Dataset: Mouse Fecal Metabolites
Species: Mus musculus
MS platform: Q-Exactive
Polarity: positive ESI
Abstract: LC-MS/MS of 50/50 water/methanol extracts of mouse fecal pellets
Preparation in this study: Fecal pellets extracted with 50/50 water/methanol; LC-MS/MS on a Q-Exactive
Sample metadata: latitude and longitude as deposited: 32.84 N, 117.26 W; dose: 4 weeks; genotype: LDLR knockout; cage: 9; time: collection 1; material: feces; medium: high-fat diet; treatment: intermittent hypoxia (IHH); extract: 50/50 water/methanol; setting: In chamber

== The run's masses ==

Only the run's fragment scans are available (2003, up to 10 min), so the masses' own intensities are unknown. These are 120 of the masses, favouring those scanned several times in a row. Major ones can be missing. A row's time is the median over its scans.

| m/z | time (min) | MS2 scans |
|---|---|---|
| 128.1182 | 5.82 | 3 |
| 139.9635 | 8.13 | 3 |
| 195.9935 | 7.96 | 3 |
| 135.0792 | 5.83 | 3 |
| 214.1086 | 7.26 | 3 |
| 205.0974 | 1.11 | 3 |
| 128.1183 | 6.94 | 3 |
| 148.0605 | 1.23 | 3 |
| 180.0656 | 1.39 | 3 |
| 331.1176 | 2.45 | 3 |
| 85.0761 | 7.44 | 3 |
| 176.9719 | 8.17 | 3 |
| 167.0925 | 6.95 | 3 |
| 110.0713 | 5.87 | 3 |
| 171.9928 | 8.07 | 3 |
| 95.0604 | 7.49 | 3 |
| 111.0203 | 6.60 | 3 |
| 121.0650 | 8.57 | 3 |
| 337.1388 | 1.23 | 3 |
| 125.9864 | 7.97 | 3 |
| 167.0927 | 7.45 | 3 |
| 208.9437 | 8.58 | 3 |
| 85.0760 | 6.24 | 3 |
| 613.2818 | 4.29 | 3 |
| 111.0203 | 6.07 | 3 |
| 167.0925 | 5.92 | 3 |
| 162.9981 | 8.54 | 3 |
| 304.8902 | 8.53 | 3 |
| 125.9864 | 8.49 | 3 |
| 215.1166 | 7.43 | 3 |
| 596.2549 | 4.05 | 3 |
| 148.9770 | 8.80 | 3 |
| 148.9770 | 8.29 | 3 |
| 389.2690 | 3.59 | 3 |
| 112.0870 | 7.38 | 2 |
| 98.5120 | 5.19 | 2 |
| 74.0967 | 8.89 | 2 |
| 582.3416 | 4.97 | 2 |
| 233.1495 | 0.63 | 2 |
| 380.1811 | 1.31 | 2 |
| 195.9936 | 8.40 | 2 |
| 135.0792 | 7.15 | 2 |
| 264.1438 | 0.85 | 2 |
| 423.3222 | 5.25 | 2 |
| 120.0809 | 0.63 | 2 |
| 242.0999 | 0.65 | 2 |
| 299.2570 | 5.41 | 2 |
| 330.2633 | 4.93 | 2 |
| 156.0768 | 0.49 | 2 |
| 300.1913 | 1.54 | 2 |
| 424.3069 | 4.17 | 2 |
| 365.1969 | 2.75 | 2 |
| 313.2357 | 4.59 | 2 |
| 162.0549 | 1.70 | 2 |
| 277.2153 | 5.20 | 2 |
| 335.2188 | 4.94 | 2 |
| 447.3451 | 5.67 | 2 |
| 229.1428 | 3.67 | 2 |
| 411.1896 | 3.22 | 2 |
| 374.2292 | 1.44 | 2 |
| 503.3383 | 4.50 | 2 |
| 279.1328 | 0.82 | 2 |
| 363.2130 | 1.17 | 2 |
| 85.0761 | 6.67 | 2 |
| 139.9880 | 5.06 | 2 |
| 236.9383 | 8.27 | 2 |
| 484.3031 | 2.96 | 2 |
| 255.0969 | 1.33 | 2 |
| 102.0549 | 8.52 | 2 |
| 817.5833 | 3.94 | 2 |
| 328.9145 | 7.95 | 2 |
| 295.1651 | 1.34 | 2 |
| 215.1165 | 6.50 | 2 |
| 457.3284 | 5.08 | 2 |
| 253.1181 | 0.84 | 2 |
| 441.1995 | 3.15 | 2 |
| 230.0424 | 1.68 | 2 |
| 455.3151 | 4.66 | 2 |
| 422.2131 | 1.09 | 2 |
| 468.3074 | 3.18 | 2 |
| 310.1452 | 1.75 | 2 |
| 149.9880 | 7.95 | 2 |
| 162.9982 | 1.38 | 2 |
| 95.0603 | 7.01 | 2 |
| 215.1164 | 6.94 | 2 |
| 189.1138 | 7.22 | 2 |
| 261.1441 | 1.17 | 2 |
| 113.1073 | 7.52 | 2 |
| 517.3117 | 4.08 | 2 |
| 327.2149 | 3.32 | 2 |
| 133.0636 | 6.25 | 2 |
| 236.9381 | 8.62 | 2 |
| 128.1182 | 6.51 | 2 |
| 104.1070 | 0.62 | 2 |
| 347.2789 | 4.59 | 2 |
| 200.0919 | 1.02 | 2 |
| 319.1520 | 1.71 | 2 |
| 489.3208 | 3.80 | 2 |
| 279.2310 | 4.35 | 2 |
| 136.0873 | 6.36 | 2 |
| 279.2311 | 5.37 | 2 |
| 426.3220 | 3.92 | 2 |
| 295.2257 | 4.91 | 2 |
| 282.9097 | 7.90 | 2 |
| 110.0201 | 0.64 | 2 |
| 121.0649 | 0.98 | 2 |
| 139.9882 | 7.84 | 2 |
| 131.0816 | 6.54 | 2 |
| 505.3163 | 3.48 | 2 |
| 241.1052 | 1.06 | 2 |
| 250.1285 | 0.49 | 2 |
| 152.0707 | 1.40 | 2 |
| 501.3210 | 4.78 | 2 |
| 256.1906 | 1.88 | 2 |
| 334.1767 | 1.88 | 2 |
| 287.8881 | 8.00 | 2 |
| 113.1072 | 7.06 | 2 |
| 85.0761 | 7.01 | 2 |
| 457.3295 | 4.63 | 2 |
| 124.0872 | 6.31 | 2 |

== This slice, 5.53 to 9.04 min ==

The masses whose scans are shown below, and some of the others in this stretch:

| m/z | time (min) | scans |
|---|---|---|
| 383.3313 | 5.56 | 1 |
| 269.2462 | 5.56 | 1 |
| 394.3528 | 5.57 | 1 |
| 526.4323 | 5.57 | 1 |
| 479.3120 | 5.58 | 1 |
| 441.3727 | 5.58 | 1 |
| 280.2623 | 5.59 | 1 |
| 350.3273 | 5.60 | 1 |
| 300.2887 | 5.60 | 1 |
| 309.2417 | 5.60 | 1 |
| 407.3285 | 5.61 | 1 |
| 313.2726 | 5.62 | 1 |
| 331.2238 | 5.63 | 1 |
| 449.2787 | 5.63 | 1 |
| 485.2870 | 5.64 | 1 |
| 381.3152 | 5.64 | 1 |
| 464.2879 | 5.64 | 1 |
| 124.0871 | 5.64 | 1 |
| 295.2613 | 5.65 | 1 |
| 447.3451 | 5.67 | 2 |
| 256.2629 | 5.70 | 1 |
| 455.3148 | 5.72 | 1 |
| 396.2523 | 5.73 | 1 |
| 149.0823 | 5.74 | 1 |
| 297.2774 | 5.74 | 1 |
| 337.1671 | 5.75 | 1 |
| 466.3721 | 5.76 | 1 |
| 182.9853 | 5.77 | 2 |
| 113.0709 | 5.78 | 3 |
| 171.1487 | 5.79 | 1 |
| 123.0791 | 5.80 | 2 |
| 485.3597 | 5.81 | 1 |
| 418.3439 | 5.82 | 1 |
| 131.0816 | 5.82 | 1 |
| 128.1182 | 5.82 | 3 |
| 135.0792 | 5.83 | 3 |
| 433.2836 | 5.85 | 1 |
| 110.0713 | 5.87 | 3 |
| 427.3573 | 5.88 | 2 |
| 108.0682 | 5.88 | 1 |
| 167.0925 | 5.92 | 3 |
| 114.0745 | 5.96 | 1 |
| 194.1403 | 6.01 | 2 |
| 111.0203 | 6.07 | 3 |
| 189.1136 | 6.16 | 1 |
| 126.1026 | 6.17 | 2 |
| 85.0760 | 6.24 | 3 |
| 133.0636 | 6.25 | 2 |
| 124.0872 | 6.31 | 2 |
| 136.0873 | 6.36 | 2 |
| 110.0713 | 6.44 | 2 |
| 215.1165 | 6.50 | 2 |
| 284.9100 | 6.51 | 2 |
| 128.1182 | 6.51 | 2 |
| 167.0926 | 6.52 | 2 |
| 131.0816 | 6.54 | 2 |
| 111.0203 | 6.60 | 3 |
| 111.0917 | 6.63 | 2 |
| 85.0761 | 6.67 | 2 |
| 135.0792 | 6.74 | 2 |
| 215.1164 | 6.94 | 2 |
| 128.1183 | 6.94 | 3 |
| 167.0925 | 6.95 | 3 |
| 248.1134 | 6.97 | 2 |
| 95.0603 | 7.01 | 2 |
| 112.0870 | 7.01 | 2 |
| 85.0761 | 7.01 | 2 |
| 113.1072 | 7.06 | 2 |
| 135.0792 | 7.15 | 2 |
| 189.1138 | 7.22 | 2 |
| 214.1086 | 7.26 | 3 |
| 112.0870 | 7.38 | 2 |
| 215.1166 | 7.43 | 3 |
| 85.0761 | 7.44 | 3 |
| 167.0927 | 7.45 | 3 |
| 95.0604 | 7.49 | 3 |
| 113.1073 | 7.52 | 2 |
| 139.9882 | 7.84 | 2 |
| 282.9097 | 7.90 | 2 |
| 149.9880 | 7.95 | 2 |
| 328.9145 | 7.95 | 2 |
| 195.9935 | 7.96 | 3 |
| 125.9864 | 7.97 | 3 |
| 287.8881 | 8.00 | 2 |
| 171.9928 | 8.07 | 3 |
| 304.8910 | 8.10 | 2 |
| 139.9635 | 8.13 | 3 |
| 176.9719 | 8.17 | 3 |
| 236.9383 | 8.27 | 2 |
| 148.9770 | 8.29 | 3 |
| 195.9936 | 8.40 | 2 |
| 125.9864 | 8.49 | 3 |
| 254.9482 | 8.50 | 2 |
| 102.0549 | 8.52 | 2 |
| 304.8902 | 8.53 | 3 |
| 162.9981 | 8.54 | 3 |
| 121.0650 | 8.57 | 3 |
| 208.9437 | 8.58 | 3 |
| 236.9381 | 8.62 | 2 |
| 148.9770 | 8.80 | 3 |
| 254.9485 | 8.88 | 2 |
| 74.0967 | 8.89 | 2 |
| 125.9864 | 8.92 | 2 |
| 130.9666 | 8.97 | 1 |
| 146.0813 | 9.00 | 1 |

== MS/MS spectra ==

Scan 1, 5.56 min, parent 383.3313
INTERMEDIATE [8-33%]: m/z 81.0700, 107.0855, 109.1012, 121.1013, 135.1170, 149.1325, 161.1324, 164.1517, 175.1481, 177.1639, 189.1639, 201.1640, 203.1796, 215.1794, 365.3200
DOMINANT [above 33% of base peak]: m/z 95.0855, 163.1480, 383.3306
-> Ion formula C27H43O+; adduct and structure open. (p = 1.00). Likely class: Steroids and steroid derivatives.
Peak assignments: m/z 81.0700 C6H9+ | m/z 95.0855 C7H11+ | m/z 107.0855 C8H11+ | m/z 109.1012 C8H13+ | m/z 121.1013 C9H13+ | m/z 135.1170 C10H15+ | m/z 149.1325 C11H17+ | m/z 161.1324 C12H17+ | m/z 163.1480 C12H19+ | m/z 175.1481 C13H19+ | m/z 177.1639 C13H21+ | m/z 189.1639 C14H21+ loss of C13H22O | m/z 201.1640 C15H21+ loss of C12H22O | m/z 203.1796 C15H23+ loss of C12H20O | m/z 215.1794 C16H23+ loss of C11H20O | m/z 365.3200 C27H41+ loss of H2O | m/z 383.3306 C27H43O+ precursor

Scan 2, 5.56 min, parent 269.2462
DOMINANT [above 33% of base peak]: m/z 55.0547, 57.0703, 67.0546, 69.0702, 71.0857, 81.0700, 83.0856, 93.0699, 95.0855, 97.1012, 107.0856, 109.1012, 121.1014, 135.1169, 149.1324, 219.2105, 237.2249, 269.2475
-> Ion formula C17H33O2+; adduct and structure open. (p = 1.00).
Peak assignments: m/z 55.0547 C4H7+ | m/z 57.0703 C4H9+ | m/z 67.0546 C5H7+ | m/z 69.0702 C5H9+ | m/z 71.0857 C5H11+ loss of C12H22O2 | m/z 81.0700 C6H9+ loss of C11H24O2 | m/z 83.0856 C6H11+ loss of C11H22O2 | m/z 93.0699 C7H9+ | m/z 95.0855 C7H11+ loss of C10H22O2 | m/z 97.1012 C7H13+ loss of C10H20O2 | m/z 107.0856 C8H11+ | m/z 109.1012 C8H13+ loss of C9H20O2 | m/z 121.1014 C9H13+ | m/z 135.1169 C10H15+ | m/z 219.2105 C16H27+ | m/z 269.2475 C17H33O2+ precursor

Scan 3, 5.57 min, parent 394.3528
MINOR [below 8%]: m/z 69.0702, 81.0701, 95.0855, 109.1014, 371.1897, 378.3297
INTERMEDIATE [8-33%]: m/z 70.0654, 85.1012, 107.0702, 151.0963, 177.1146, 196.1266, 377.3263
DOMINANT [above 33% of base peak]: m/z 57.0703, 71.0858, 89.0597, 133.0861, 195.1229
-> C21H48NO5+; most likely C21H44O5 as [M+NH4]+. No structure assigned. (p = 0.98). Likely class: Organooxygen compounds.
Peak assignments: m/z 57.0703 C4H9+ | m/z 69.0702 C5H9+ | m/z 71.0858 C5H11+ | m/z 81.0701 C6H9+ | m/z 85.1012 C6H13+ | m/z 95.0855 C7H11+ | m/z 107.0702 C4H11O3+ | m/z 109.1014 C8H13+ | m/z 151.0963 C6H15O4+ | m/z 195.1229 C8H19O5+ loss of C13H29N | m/z 377.3263 C21H45O5+ loss of NH3

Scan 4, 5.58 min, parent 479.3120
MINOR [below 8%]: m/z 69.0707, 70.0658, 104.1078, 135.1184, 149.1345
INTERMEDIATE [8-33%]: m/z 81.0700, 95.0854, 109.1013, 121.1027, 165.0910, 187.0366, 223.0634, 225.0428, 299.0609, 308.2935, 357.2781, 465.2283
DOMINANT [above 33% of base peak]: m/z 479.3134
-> By mass alone: 109.1013 C8H13+, 104.1078 C5H14NO+, 95.0854 C7H11+, 81.0700 C6H9+, 70.0658 C4H8N+, 69.0707 C5H9+. Possible markers: 104.1078 (choline), 70.0658 (proline immonium).

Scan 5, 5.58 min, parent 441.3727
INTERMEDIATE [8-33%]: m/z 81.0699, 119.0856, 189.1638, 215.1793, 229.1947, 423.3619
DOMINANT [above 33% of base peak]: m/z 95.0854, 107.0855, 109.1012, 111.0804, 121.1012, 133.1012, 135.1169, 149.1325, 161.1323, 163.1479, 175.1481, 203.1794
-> Ion formula C30H49O2+; adduct and structure open. (p = 1.00). Likely class: Prenol lipids.
Peak assignments: m/z 81.0699 C6H9+ | m/z 95.0854 C7H11+ | m/z 107.0855 C8H11+ | m/z 109.1012 C8H13+ | m/z 111.0804 C7H11O+ | m/z 119.0856 C9H11+ | m/z 121.1012 C9H13+ | m/z 133.1012 C10H13+ | m/z 135.1169 C10H15+ | m/z 149.1325 C11H17+ | m/z 161.1323 C12H17+ | m/z 163.1479 C12H19+ | m/z 175.1481 C13H19+ | m/z 189.1638 C14H21+ | m/z 203.1794 C15H23+ | m/z 215.1793 C16H23+ | m/z 229.1947 C17H25+ | m/z 423.3619 C30H47O+ loss of H2O

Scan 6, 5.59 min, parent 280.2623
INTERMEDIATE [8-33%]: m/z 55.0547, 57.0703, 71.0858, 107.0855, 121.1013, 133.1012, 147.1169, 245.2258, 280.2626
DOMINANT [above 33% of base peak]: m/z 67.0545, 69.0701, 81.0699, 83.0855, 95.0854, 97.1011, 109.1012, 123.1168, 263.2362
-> Ion formula C18H34NO+; adduct and structure open. (p = 1.00). Likely class: Fatty Acyls.
Peak assignments: m/z 55.0547 C4H7+ | m/z 57.0703 C4H9+ | m/z 67.0545 C5H7+ | m/z 69.0701 C5H9+ | m/z 71.0858 C5H11+ | m/z 81.0699 C6H9+ loss of C12H25NO | m/z 83.0855 C6H11+ loss of C12H23NO | m/z 95.0854 C7H11+ loss of C11H23NO | m/z 97.1011 C7H13+ loss of C11H21NO | m/z 107.0855 C8H11+ loss of C10H23NO | m/z 109.1012 C8H13+ loss of C10H21NO | m/z 121.1013 C9H13+ loss of C9H21NO | m/z 123.1168 C9H15+ loss of C9H19NO | m/z 133.1012 C10H13+ | m/z 147.1169 C11H15+ | m/z 245.2258 C18H29+ loss of H2O + NH3 | m/z 263.2362 C18H31O+ loss of NH3 | m/z 280.2626 C18H34NO+ precursor

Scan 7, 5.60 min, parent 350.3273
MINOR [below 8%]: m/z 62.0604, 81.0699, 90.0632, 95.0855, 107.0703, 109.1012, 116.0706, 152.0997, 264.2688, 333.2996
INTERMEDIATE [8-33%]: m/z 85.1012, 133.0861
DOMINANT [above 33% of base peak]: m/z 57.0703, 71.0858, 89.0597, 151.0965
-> [M+NH4]+ of C19H40O4; a weak lead is 2-[2-(2-tridecoxyethoxy)ethoxy]ethanol, CCCCCCCCCCCCCOCCOCCOCCO or something close to it. (p = 0.58). Likely class: Organooxygen compounds.
Peak assignments: m/z 57.0703 C4H9+ | m/z 71.0858 C5H11+ | m/z 81.0699 C6H9+ | m/z 85.1012 C6H13+ | m/z 95.0855 C7H11+ | m/z 107.0703 C4H11O3+ | m/z 109.1012 C8H13+ | m/z 151.0965 C6H15O4+ loss of C13H29N | m/z 264.2688 C18H34N+ | m/z 333.2996 C19H41O4+ loss of NH3

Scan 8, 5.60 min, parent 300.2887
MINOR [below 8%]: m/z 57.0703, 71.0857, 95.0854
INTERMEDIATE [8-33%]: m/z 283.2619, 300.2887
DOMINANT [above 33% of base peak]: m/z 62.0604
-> Neutral formula C18H37NO2 ([M+H]+); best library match Palmitoylethanolamide, SMILES CCCCCCCCCCCCCCCC(=O)NCCO. Branching and double-bond position are not determined by this spectrum. Belongs to Organic acids and derivatives > Carboximidic acids and derivatives.
Peak assignments: m/z 57.0703 C4H9+ | m/z 62.0604 C2H8NO+ | m/z 71.0857 C5H11+ | m/z 95.0854 C7H11+ | m/z 283.2619 C18H35O2+ loss of NH3 | m/z 300.2887 C18H38NO2+ precursor

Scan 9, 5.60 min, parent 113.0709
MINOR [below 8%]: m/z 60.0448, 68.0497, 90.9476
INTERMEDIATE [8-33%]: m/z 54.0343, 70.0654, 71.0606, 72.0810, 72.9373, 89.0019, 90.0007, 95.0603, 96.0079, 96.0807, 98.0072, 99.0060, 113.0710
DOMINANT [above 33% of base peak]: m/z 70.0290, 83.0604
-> C5H9N2O+; most likely C5H8N2O as [M+H]+. No structure assigned. (p = 0.76).
Peak assignments: m/z 54.0343 C3H4N+ loss of C2H5NO | m/z 60.0448 C2H6NO+ loss of C3H3N | m/z 68.0497 C4H6N+ loss of CH3NO | m/z 70.0290 C3H4NO+ loss of C2H5N | m/z 70.0654 C4H8N+ loss of HNCO | m/z 71.0606 C3H7N2+ loss of C2H2O | m/z 83.0604 C4H7N2+ loss of CH2O | m/z 95.0603 C5H7N2+ loss of H2O | m/z 113.0710 C5H9N2O+ precursor

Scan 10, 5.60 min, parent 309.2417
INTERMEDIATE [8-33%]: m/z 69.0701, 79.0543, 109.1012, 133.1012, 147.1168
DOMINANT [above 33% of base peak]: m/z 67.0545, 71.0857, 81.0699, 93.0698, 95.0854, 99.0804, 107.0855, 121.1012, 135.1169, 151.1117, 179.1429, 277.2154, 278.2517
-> Likely the lipid FA 18:3;O methyl ester (C19H32O3, [M+H]+). (p = 0.74).
Peak assignments: m/z 67.0545 C5H7+ | m/z 69.0701 C5H9+ | m/z 71.0857 C5H11+ | m/z 79.0543 C6H7+ | m/z 81.0699 C6H9+ | m/z 93.0698 C7H9+ | m/z 95.0854 C7H11+ | m/z 99.0804 C6H11O+ | m/z 107.0855 C8H11+ | m/z 109.1012 C8H13+ | m/z 121.1012 C9H13+ loss of C10H20O3 | m/z 133.1012 C10H13+ loss of C9H20O3 | m/z 135.1169 C10H15+ loss of C9H18O3 | m/z 147.1168 C11H15+ loss of C8H18O3 | m/z 151.1117 C10H15O+ loss of C9H18O2 | m/z 179.1429 C12H19O+ loss of C7H14O2 | m/z 277.2154 C18H29O2+ loss of CH4O

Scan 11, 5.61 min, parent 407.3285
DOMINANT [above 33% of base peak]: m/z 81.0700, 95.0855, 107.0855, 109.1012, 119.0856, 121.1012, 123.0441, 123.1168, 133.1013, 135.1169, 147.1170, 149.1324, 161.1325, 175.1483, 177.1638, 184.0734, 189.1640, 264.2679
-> By mass alone: 161.1325 C12H17+, 149.1324 C11H17+, 147.1170 C11H15+, 135.1169 C10H15+, 133.1013 C10H13+, 123.1168 C9H15+, 121.1012 C9H13+, 119.0856 C9H11+, 109.1012 C8H13+, 107.0855 C8H11+, 95.0855 C7H11+, 81.0700 C6H9+.

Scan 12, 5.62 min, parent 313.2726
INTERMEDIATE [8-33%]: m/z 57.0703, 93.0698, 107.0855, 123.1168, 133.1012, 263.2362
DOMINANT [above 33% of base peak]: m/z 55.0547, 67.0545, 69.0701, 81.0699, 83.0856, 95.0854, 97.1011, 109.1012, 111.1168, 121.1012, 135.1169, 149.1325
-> Ion formula C19H37O3+; adduct and structure open. (p = 1.00). Likely class: Fatty Acyls.
Peak assignments: m/z 55.0547 C4H7+ | m/z 57.0703 C4H9+ | m/z 67.0545 C5H7+ | m/z 69.0701 C5H9+ | m/z 81.0699 C6H9+ | m/z 83.0856 C6H11+ | m/z 93.0698 C7H9+ | m/z 95.0854 C7H11+ | m/z 97.1011 C7H13+ | m/z 107.0855 C8H11+ | m/z 109.1012 C8H13+ | m/z 111.1168 C8H15+ | m/z 121.1012 C9H13+ | m/z 123.1168 C9H15+ loss of C10H22O3 | m/z 133.1012 C10H13+ | m/z 135.1169 C10H15+ | m/z 149.1325 C11H17+ | m/z 263.2362 C18H31O+

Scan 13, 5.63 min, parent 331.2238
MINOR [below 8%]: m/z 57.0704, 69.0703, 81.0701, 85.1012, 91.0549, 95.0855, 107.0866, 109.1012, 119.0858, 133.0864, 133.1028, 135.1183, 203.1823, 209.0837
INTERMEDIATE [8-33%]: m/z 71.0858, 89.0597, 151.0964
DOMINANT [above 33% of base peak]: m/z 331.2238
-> Appears at about the same time as scan 10, and the two masses fit one molecule, C19H32O3, as [M+H]+ there and [M+Na]+ here. So this ion is probably C19H32NaO3+.
Peak assignments: m/z 57.0704 C4H9+ | m/z 69.0703 C5H9+ | m/z 71.0858 C5H11+ | m/z 81.0701 C6H9+ | m/z 85.1012 C6H13+ | m/z 91.0549 C7H7+ | m/z 95.0855 C7H11+ | m/z 107.0866 C8H11+ | m/z 109.1012 C8H13+ | m/z 119.0858 C9H11+ | m/z 331.2238 C19H32NaO3+ precursor

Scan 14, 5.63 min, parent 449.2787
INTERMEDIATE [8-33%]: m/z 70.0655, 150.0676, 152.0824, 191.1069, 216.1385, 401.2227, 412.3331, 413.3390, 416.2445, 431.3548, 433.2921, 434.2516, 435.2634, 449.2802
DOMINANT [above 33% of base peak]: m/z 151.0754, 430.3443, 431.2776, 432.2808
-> Tentative composition C28H37N2O3+. A better scan would help confirm this. (p = 0.76).
Peak assignments: m/z 70.0655 C4H8N+ | m/z 151.0754 C9H11O2+ | m/z 191.1069 C12H15O2+ | m/z 216.1385 C14H18NO+ | m/z 401.2227 C26H29N2O2+ | m/z 435.2634 C27H35N2O3+ loss of CH2 | m/z 449.2802 C28H37N2O3+ precursor

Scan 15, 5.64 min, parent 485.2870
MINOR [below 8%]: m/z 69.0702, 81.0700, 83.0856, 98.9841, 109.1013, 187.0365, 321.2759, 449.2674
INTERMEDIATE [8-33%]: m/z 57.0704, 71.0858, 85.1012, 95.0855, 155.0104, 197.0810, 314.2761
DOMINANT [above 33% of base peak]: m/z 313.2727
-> [M+H]+ of C22H45O9P. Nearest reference: LPG 16:0; the fit is partial. The spectrum gives chain length, not branching or attachment site. (lysophosphatidylglycerol).
Peak assignments: m/z 109.1013 C8H13+ | m/z 155.0104 C3H8O5P+ | m/z 313.2727 C19H37O3+ loss of C3H9O6P | m/z 449.2674 C22H42O7P+ loss of 2 H2O

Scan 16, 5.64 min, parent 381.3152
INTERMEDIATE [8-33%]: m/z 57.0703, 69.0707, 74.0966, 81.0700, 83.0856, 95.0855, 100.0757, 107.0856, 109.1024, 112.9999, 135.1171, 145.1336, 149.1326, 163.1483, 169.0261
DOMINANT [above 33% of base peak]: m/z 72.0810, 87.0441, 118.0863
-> Tentative composition C27H41O+. This ion alone may not settle the call. Some main peaks are unassigned, so the spectrum may be mixed.

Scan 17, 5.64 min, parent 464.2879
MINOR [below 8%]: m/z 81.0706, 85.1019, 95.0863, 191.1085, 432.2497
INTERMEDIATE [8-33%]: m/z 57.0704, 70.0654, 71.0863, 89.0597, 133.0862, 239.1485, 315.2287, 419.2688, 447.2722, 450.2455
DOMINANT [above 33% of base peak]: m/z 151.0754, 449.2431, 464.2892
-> Neutral losses: CH3NO to 419.2688. By mass alone: 95.0863 C7H11+, 89.0597 C4H9O2+, 85.1019 C6H13+, 81.0706 C6H9+, 71.0863 C5H11+, 70.0654 C4H8N+, 57.0704 C4H9+. Possible markers: 89.0597 (polyethylene glycol unit), 70.0654 (proline immonium).

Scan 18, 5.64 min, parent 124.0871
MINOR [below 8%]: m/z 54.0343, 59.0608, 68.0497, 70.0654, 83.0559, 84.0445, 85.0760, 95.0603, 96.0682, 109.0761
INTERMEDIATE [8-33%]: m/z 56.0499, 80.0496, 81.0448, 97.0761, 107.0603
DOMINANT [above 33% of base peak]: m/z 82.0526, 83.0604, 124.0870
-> Ion formula C6H10N3+; adduct and structure open. (p = 1.00).
Peak assignments: m/z 54.0343 C3H4N+ loss of C3H6N2 | m/z 56.0499 C3H6N+ loss of C3H4N2 | m/z 59.0608 C2H7N2+ loss of C4H3N | m/z 68.0497 C4H6N+ loss of C2H4N2 | m/z 70.0654 C4H8N+ loss of C2H2N2 | m/z 80.0496 C5H6N+ loss of CH4N2 | m/z 81.0448 C4H5N2+ loss of C2H5N | m/z 83.0604 C4H7N2+ loss of C2H3N | m/z 85.0760 C4H9N2+ loss of C2HN | m/z 95.0603 C5H7N2+ loss of CH3N | m/z 97.0761 C5H9N2+ loss of HCN | m/z 107.0603 C6H7N2+ loss of NH3 | m/z 124.0870 C6H10N3+ precursor

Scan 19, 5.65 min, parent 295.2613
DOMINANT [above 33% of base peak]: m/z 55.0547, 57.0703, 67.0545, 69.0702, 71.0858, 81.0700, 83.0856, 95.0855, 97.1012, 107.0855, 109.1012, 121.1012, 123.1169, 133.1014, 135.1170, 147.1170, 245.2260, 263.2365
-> Tentatively the lipid FA 18:1;O methyl ester (C19H36O3, [M+H-H2O]+). (p = 0.66).
Peak assignments: m/z 55.0547 C4H7+ | m/z 57.0703 C4H9+ | m/z 67.0545 C5H7+ | m/z 69.0702 C5H9+ | m/z 71.0858 C5H11+ | m/z 81.0700 C6H9+ | m/z 83.0856 C6H11+ | m/z 95.0855 C7H11+ | m/z 97.1012 C7H13+ loss of C12H22O2 | m/z 107.0855 C8H11+ loss of C11H24O2 | m/z 109.1012 C8H13+ loss of C11H22O2 | m/z 121.1012 C9H13+ loss of C10H22O2 | m/z 123.1169 C9H15+ loss of C10H20O2 | m/z 133.1014 C10H13+ | m/z 135.1170 C10H15+ loss of C9H20O2 | m/z 147.1170 C11H15+ | m/z 245.2260 C18H29+ | m/z 263.2365 C18H31O+ loss of CH4O

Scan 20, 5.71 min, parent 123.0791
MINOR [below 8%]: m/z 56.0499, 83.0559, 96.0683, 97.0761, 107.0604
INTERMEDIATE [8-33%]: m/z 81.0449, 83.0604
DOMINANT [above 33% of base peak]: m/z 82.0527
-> By mass alone: 83.0604 C4H7N2+, 81.0449 C4H5N2+.

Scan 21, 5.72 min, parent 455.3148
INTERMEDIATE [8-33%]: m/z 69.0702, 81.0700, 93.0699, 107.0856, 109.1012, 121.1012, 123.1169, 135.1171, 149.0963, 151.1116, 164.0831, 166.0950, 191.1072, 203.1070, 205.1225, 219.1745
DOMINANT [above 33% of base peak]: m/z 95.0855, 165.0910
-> [M+H]+ of C29H42O4; a weak lead is 13'-carboxy-alpha-tocotrienol, CC(=CCCC(C)=CCCC1(C)CCc2c(C)c(O)c(C)c(C)c2O1)CCC=C(C)C(=O)O or something close to it. (p = 0.52). Likely class: Prenol lipids.
Peak assignments: m/z 69.0702 C5H9+ | m/z 81.0700 C6H9+ | m/z 93.0699 C7H9+ | m/z 95.0855 C7H11+ | m/z 107.0856 C8H11+ | m/z 109.1012 C8H13+ | m/z 121.1012 C9H13+ | m/z 123.1169 C9H15+ | m/z 135.1171 C10H15+ | m/z 149.0963 C10H13O+ | m/z 151.1116 C10H15O+ | m/z 165.0910 C10H13O2+ | m/z 191.1072 C12H15O2+ | m/z 203.1070 C13H15O2+ | m/z 205.1225 C13H17O2+ | m/z 219.1745 C15H23O+
Ranked candidates for C29H42O4 [M+H]+: 13'-carboxy-alpha-tocotrienol, CC(=CCCC(C)=CCCC1(C)CCc2c(C)c(O)c(C)c(C)c2O1)CCC=C(C)C(=O)O, p=0.36 | CC(=CCCC1(C)CCc2cc(O)c(C)c(C)c2O1)CCC=C(C)CC(C)C=C(C)C(=O)O, p=0.07 | not listed, p=0.57

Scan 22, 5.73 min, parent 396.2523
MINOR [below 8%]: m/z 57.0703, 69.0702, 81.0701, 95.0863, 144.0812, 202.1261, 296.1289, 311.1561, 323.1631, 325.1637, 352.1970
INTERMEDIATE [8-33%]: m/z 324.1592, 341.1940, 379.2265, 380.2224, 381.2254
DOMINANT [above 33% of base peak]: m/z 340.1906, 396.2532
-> Tentative composition C25H34NO3+. (p = 0.54).
Peak assignments: m/z 57.0703 C4H9+ | m/z 69.0702 C5H9+ | m/z 81.0701 C6H9+ | m/z 95.0863 C7H11+ | m/z 144.0812 C10H10N+ | m/z 296.1289 C18H18NO3+ loss of C7H16 | m/z 323.1631 C21H23O3+ loss of C4H11N | m/z 324.1592 C20H22NO3+ loss of C5H12 | m/z 340.1906 C21H26NO3+ loss of C4H8 | m/z 379.2265 C25H31O3+ loss of NH3 | m/z 380.2224 C24H30NO3+ loss of CH4 | m/z 396.2532 C25H34NO3+ precursor

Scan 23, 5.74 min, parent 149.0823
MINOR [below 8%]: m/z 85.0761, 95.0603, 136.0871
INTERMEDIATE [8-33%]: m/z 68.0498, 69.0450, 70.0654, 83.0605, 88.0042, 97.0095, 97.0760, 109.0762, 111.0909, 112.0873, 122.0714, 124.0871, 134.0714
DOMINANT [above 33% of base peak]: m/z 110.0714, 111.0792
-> Ion formula C7H9N4+; adduct and structure open. A better scan would help confirm this.

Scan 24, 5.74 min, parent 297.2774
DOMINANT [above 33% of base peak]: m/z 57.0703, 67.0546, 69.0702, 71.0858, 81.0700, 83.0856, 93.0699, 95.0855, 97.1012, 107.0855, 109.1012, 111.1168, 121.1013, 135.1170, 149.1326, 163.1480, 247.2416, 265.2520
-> Tentatively the lipid FA 18:1 methyl ester (C19H36O2, [M+H]+). (p = 0.65).
Peak assignments: m/z 57.0703 C4H9+ | m/z 67.0546 C5H7+ | m/z 69.0702 C5H9+ | m/z 71.0858 C5H11+ | m/z 81.0700 C6H9+ | m/z 83.0856 C6H11+ | m/z 93.0699 C7H9+ | m/z 95.0855 C7H11+ | m/z 97.1012 C7H13+ | m/z 107.0855 C8H11+ | m/z 109.1012 C8H13+ loss of C11H24O2 | m/z 111.1168 C8H15+ loss of C11H22O2 | m/z 121.1013 C9H13+ | m/z 135.1170 C10H15+ | m/z 149.1326 C11H17+ | m/z 163.1480 C12H19+ | m/z 247.2416 C18H31+ | m/z 265.2520 C18H33O+ loss of CH4O

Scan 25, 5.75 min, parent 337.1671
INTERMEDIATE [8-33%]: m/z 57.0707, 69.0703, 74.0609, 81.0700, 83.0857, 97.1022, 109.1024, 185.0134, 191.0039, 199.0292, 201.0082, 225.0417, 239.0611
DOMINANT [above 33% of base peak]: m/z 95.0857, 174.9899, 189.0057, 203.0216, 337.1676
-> Reads as metal adduct ion. A better scan would help confirm this. (p = 0.86)

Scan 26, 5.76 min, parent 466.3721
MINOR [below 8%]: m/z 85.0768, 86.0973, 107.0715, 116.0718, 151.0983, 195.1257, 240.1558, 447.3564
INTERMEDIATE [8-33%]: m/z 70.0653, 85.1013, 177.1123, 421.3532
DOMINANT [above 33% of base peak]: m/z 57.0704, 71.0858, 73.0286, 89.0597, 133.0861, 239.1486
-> C24H52NO7+; most likely C24H48O7 as [M+NH4]+. No structure assigned. (p = 0.88). Likely class: Carboxylic acids and derivatives.
Peak assignments: m/z 57.0704 C4H9+ | m/z 71.0858 C5H11+ | m/z 73.0286 C3H5O2+ | m/z 85.1013 C6H13+ | m/z 107.0715 C4H11O3+ | m/z 239.1486 C10H23O6+ | m/z 421.3532 C23H49O6+ loss of CH3NO
Ranked candidates for C24H48O7 [M+NH4]+: CCCCCCCCCCCCCC(=O)OCCOCCOCCOCCOCCO, p=0.07 | CCCCCCCCCCCCCOCCOCCOCCOCCOCCOC=O (in silico), p=0.07 | CCCCCCCCCCCCOCCOCCOCCOCCOCCOC(C)=O, p=0.04 | not listed, p=0.82

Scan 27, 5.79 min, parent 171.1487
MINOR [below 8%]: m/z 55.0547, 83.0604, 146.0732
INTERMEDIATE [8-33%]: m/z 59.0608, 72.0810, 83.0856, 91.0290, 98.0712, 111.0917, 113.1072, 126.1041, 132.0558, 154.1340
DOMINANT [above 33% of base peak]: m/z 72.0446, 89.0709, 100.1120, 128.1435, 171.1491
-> C9H19N2O+; most likely C9H18N2O as [M+H]+. No structure assigned. (p = 0.89).
Peak assignments: m/z 55.0547 C4H7+ loss of C5H12N2O | m/z 59.0608 C2H7N2+ loss of C7H12O | m/z 72.0446 C3H6NO+ loss of C6H13N | m/z 72.0810 C4H10N+ loss of C5H9NO | m/z 83.0604 C4H7N2+ loss of C5H12O | m/z 83.0856 C6H11+ loss of C3H8N2O | m/z 89.0709 C3H9N2O+ loss of C6H10 | m/z 100.1120 C6H14N+ loss of C3H5NO | m/z 111.0917 C6H11N2+ loss of C3H8O | m/z 113.1072 C6H13N2+ loss of C3H6O | m/z 128.1435 C8H18N+ loss of HNCO | m/z 171.1491 C9H19N2O+ precursor

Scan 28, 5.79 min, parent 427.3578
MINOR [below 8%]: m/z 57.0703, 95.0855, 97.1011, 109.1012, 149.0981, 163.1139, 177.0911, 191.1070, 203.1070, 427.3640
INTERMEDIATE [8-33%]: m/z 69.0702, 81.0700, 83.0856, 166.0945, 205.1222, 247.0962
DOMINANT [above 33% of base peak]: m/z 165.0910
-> C29H47O2+; most likely C29H46O2 as [M+H]+. No structure assigned. (p = 0.84). Likely class: Prenol lipids.
Peak assignments: m/z 57.0703 C4H9+ | m/z 69.0702 C5H9+ | m/z 81.0700 C6H9+ | m/z 83.0856 C6H11+ | m/z 95.0855 C7H11+ | m/z 97.1011 C7H13+ | m/z 109.1012 C8H13+ | m/z 165.0910 C10H13O2+ | m/z 177.0911 C11H13O2+ | m/z 191.1070 C12H15O2+ | m/z 203.1070 C13H15O2+ | m/z 205.1222 C13H17O2+
Ranked candidates for C29H46O2 [M+H]+: CC(C)=CCCC(C)=CCCC(C)CCCC1(C)CCc2c(C)c(O)c(C)c(C)c2O1, p=0.49 | not listed, p=0.51

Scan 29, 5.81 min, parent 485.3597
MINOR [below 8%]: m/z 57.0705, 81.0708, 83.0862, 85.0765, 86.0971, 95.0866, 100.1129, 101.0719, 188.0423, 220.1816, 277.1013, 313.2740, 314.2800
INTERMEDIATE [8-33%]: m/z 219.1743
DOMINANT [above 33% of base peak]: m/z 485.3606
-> [M+Na]+ of C29H50O4; a weak lead is Cc1c(C)c2c(c(C)c1O)CCC(C)(CCCC(C)CCCC(C)(O)CCCC(C)(C)O)O2 or something close to it. (p = 0.52). Likely class: Prenol lipids. This ion alone may not settle the call.
Peak assignments: m/z 57.0705 C4H9+ | m/z 81.0708 C6H9+ | m/z 83.0862 C6H11+ | m/z 95.0866 C7H11+ | m/z 219.1743 C15H23O+ | m/z 313.2740 C19H37O3+ loss of C10H13NaO | m/z 485.3606 C29H50NaO4+ precursor

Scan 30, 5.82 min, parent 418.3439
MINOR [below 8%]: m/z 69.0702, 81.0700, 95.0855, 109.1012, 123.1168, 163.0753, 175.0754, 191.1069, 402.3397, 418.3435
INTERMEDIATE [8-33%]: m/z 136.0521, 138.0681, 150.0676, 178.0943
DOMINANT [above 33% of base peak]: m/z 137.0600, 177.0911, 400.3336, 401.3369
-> Neutral losses: H2O to 400.3336. Tentative formulas, best first: C25H44N3O2+ 0.71. If right, neutral C25H43N3O2, [M+H]+. Under C25H44N3O2+: assigned ions: 400.3336 C25H42N3O+, 191.1069 C12H15O2+, 177.0911 C11H13O2+, 175.0754 C11H11O2+, 163.0753 C10H11O2+, 137.0600 C8H9O2+, 123.1168 C9H15+, 109.1012 C8H13+, 95.0855 C7H11+, 81.0700 C6H9+, 69.0702 C5H9+.

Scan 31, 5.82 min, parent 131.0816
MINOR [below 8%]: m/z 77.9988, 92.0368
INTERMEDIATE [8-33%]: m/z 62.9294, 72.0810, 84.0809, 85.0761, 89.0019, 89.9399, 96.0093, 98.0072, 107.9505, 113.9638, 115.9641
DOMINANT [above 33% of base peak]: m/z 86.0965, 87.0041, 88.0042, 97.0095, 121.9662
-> Tentative composition C5H11N2O2+. A better scan would help confirm this. Some main peaks are unassigned, so the spectrum may be mixed.

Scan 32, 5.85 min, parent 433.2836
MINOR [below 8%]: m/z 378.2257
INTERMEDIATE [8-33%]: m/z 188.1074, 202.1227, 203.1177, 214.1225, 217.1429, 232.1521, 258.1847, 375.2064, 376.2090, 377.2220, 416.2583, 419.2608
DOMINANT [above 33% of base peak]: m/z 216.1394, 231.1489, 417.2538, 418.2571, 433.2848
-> [M+H]+ of C28H36N2O2, probably CCOc1ccc2c(c1)C(C)=CC(C)(C)N2c1cc(OCC)cc2c1NC(C)(C)C=C2C. (p = 0.77). Likely class: Quinolines and derivatives.
Peak assignments: m/z 188.1074 C12H14NO+ | m/z 202.1227 C13H16NO+ | m/z 203.1177 C12H15N2O+ | m/z 214.1225 C14H16NO+ | m/z 216.1394 C14H18NO+ | m/z 231.1489 C14H19N2O+ | m/z 258.1847 C17H24NO+ loss of C11H13NO | m/z 375.2064 C24H27N2O2+ loss of C4H10 | m/z 377.2220 C24H29N2O2+ loss of C4H8 | m/z 416.2583 C28H34NO2+ loss of NH3 | m/z 417.2538 C27H33N2O2+ loss of CH4 | m/z 433.2848 C28H37N2O2+ precursor
Ranked candidates for C28H36N2O2 [M+H]+: CCOc1ccc2c(c1)C(C)=CC(C)(C)N2c1cc(OCC)cc2c1NC(C)(C)C=C2C, p=0.77 | not listed, p=0.23

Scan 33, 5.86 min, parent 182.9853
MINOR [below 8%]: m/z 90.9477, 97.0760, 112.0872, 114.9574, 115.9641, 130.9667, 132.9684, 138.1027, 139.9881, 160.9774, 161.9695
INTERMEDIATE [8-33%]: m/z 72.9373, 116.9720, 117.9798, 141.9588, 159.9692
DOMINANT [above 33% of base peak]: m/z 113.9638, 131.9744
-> Reads as inorganic or metal-containing ion. (p = 0.80)

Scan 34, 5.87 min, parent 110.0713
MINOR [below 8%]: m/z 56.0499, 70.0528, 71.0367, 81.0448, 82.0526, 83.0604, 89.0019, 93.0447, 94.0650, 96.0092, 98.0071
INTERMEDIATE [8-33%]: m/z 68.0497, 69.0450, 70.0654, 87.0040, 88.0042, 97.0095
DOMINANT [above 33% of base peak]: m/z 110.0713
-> Ion formula C5H8N3+; adduct and structure open. A better scan would help confirm this.

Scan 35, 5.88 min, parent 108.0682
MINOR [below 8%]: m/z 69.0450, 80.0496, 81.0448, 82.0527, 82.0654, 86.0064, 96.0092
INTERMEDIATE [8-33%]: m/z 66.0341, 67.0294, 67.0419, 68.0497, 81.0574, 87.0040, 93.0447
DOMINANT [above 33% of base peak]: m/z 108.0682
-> Neutral losses: HCN to 81.0574. By mass alone: 81.0448 C4H5N2+, 80.0496 C5H6N+, 69.0450 C3H5N2+, 68.0497 C4H6N+, 67.0294 C3H3N2+, 66.0341 C4H4N+.

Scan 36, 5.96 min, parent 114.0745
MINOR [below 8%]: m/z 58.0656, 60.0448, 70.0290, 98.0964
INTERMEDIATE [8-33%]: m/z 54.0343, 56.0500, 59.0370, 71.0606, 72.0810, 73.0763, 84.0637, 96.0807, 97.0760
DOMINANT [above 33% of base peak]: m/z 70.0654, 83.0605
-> Tentative composition C5H9N2O+. The selected precursor is its M+1 isotope peak. (p = 0.79)

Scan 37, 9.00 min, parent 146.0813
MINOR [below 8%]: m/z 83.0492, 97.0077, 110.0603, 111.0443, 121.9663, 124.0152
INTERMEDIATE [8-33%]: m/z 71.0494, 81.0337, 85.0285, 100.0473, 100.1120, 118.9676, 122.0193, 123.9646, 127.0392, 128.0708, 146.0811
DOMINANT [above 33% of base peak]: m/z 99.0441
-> Tentative composition C6H12NO3+. (p = 0.76).
Peak assignments: m/z 71.0494 C4H7O+ loss of C2H5NO2 | m/z 81.0337 C5H5O+ | m/z 83.0492 C5H7O+ loss of CH5NO2 | m/z 85.0285 C4H5O2+ loss of C2H7NO | m/z 99.0441 C5H7O2+ loss of CH5NO | m/z 110.0603 C6H8NO+ loss of 2 H2O | m/z 111.0443 C6H7O2+ loss of H2O + NH3 | m/z 128.0708 C6H10NO2+ loss of H2O | m/z 146.0811 C6H12NO3+ precursor

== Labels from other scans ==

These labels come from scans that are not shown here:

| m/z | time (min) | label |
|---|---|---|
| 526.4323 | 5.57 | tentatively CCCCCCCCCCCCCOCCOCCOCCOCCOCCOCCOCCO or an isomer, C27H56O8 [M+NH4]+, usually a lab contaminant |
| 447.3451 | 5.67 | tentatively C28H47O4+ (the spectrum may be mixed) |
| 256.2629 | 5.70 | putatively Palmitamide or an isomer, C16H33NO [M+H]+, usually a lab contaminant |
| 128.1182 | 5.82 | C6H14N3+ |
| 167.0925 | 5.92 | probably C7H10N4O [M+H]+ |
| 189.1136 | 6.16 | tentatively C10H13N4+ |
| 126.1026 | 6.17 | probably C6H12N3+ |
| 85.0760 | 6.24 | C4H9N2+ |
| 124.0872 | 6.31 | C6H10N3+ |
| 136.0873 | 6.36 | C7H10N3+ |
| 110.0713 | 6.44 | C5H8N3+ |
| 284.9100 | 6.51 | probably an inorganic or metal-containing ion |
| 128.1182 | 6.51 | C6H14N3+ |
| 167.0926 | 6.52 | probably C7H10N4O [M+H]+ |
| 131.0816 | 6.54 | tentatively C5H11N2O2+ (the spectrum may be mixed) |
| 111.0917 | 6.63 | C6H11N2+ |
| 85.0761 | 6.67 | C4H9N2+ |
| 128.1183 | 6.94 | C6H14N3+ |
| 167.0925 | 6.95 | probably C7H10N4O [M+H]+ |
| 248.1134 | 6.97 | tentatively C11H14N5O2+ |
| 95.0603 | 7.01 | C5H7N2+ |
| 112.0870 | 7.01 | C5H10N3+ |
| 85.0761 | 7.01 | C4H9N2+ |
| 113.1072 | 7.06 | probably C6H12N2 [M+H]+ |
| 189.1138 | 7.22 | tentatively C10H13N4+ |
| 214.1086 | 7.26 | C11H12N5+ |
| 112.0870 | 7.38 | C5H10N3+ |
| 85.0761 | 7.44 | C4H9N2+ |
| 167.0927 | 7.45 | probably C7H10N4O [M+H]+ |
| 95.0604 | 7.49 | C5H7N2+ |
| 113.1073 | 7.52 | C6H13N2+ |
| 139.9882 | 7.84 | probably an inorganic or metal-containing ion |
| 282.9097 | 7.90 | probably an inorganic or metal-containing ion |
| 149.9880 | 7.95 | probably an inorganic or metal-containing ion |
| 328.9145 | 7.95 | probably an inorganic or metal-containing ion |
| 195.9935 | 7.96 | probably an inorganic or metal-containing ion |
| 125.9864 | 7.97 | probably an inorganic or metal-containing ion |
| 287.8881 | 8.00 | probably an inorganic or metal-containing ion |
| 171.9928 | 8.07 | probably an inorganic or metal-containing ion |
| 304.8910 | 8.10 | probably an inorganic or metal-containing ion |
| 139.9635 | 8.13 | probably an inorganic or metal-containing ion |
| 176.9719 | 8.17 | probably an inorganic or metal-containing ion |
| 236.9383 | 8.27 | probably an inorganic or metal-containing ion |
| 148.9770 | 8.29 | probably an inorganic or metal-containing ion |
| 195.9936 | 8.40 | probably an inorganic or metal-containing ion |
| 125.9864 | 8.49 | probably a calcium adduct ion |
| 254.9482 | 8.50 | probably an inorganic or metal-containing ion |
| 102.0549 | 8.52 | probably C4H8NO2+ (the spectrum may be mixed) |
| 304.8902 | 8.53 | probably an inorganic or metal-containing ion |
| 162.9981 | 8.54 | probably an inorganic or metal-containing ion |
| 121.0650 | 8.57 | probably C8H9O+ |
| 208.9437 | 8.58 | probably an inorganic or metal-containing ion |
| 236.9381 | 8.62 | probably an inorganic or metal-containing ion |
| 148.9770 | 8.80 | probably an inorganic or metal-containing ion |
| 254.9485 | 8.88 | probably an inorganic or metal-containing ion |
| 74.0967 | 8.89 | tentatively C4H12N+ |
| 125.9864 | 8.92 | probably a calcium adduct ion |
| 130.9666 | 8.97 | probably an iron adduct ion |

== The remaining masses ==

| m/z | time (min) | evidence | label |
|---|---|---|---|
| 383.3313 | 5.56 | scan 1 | C27H43O+ |
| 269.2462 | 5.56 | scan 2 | C17H33O2+ |
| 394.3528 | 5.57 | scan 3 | probably C21H44O5 [M+NH4]+ |
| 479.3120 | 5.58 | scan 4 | unlabelled |
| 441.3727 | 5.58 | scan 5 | C30H49O2+ |
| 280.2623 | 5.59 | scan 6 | C18H34NO+ |
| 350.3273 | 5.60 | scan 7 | tentatively 2-[2-(2-tridecoxyethoxy)ethoxy]ethanol or an isomer, C19H40O4 [M+NH4]+, usually a lab contaminant |
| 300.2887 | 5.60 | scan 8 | putatively Palmitoylethanolamide or an isomer, C18H37NO2 [M+H]+ |
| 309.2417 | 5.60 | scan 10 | likely FA 18:3;O methyl ester, C19H32O3 [M+H]+ |
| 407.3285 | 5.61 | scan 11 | unlabelled |
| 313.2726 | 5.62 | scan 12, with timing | probably [M+H]+ of the molecule that gives 295.2613 (tentatively FA 18:1;O methyl ester) |
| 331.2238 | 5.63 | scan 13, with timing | probably [M+Na]+ of the molecule that gives 309.2417 (likely FA 18:3;O methyl ester) |
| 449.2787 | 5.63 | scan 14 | tentatively C28H37N2O3+ |
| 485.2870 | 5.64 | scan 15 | tentatively LPG 16:0 or an isomer, C22H45O9P [M+H]+ |
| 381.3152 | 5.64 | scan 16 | tentatively C27H41O+ (the spectrum may be mixed) |
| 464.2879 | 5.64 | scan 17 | unlabelled |
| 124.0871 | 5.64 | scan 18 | C6H10N3+ |
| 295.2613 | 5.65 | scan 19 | tentatively FA 18:1;O methyl ester, C19H36O3 [M+H-H2O]+ |
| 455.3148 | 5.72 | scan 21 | tentatively 13'-carboxy-alpha-tocotrienol or an isomer, C29H42O4 [M+H]+ |
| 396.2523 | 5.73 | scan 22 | tentatively C25H34NO3+ |
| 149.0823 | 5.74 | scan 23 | probably C7H9N4+ |
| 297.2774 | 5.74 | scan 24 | tentatively FA 18:1 methyl ester, C19H36O2 [M+H]+ |
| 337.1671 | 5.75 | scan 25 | probably a metal adduct ion |
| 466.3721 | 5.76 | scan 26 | probably C24H48O7 [M+NH4]+ |
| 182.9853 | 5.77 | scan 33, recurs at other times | probably an inorganic or metal-containing ion (perhaps background, or a peak's tail) |
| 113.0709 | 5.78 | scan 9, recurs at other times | probably C5H8N2O [M+H]+ (perhaps background, or a peak's tail) |
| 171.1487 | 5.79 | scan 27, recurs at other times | probably C9H18N2O [M+H]+ (perhaps background, or a peak's tail) |
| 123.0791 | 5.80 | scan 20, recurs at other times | unlabelled (perhaps background, or a peak's tail) |
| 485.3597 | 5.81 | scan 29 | tentatively Cc1c(C)c2c(c(C)c1O)CCC(C)(CCCC(C)CCCC(C)(O)CCCC(C)(C)O)O2 or an isomer, C29H50O4 [M+Na]+ |
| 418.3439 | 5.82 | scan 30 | unlabelled |
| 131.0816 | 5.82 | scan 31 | tentatively C5H11N2O2+ (the spectrum may be mixed) |
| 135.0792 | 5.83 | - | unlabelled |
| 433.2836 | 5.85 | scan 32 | likely CCOc1ccc2c(c1)C(C)=CC(C)(C)N2c1cc(OCC)cc2c1NC(C)(C)C=C2C, C28H36N2O2 [M+H]+, usually a lab contaminant |
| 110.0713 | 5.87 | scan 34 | probably C5H8N3+ |
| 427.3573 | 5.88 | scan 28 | probably C29H46O2 [M+H]+ |
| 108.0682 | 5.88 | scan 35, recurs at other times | unlabelled (perhaps background, or a peak's tail) |
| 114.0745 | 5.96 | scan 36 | perhaps an isotope peak of C5H9N2O+ |
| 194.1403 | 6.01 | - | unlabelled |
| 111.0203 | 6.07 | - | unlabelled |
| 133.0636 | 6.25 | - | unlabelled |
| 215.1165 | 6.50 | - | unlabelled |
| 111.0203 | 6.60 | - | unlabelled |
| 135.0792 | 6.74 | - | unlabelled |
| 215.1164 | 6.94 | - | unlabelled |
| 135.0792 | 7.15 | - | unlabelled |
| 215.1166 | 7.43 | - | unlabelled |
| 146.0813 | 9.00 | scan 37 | tentatively C6H12NO3+ |

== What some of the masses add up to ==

- At 5.60 min, 2 masses probably come from one molecule, likely FA 18:3;O methyl ester (C19H32O3): 309.2417 [M+H]+ and 331.2238 [M+Na]+.
- At 5.65 min, 2 masses probably come from one molecule, tentatively FA 18:1;O methyl ester (C19H36O3): 295.2613 [M+H-H2O]+ and 313.2726 [M+H]+.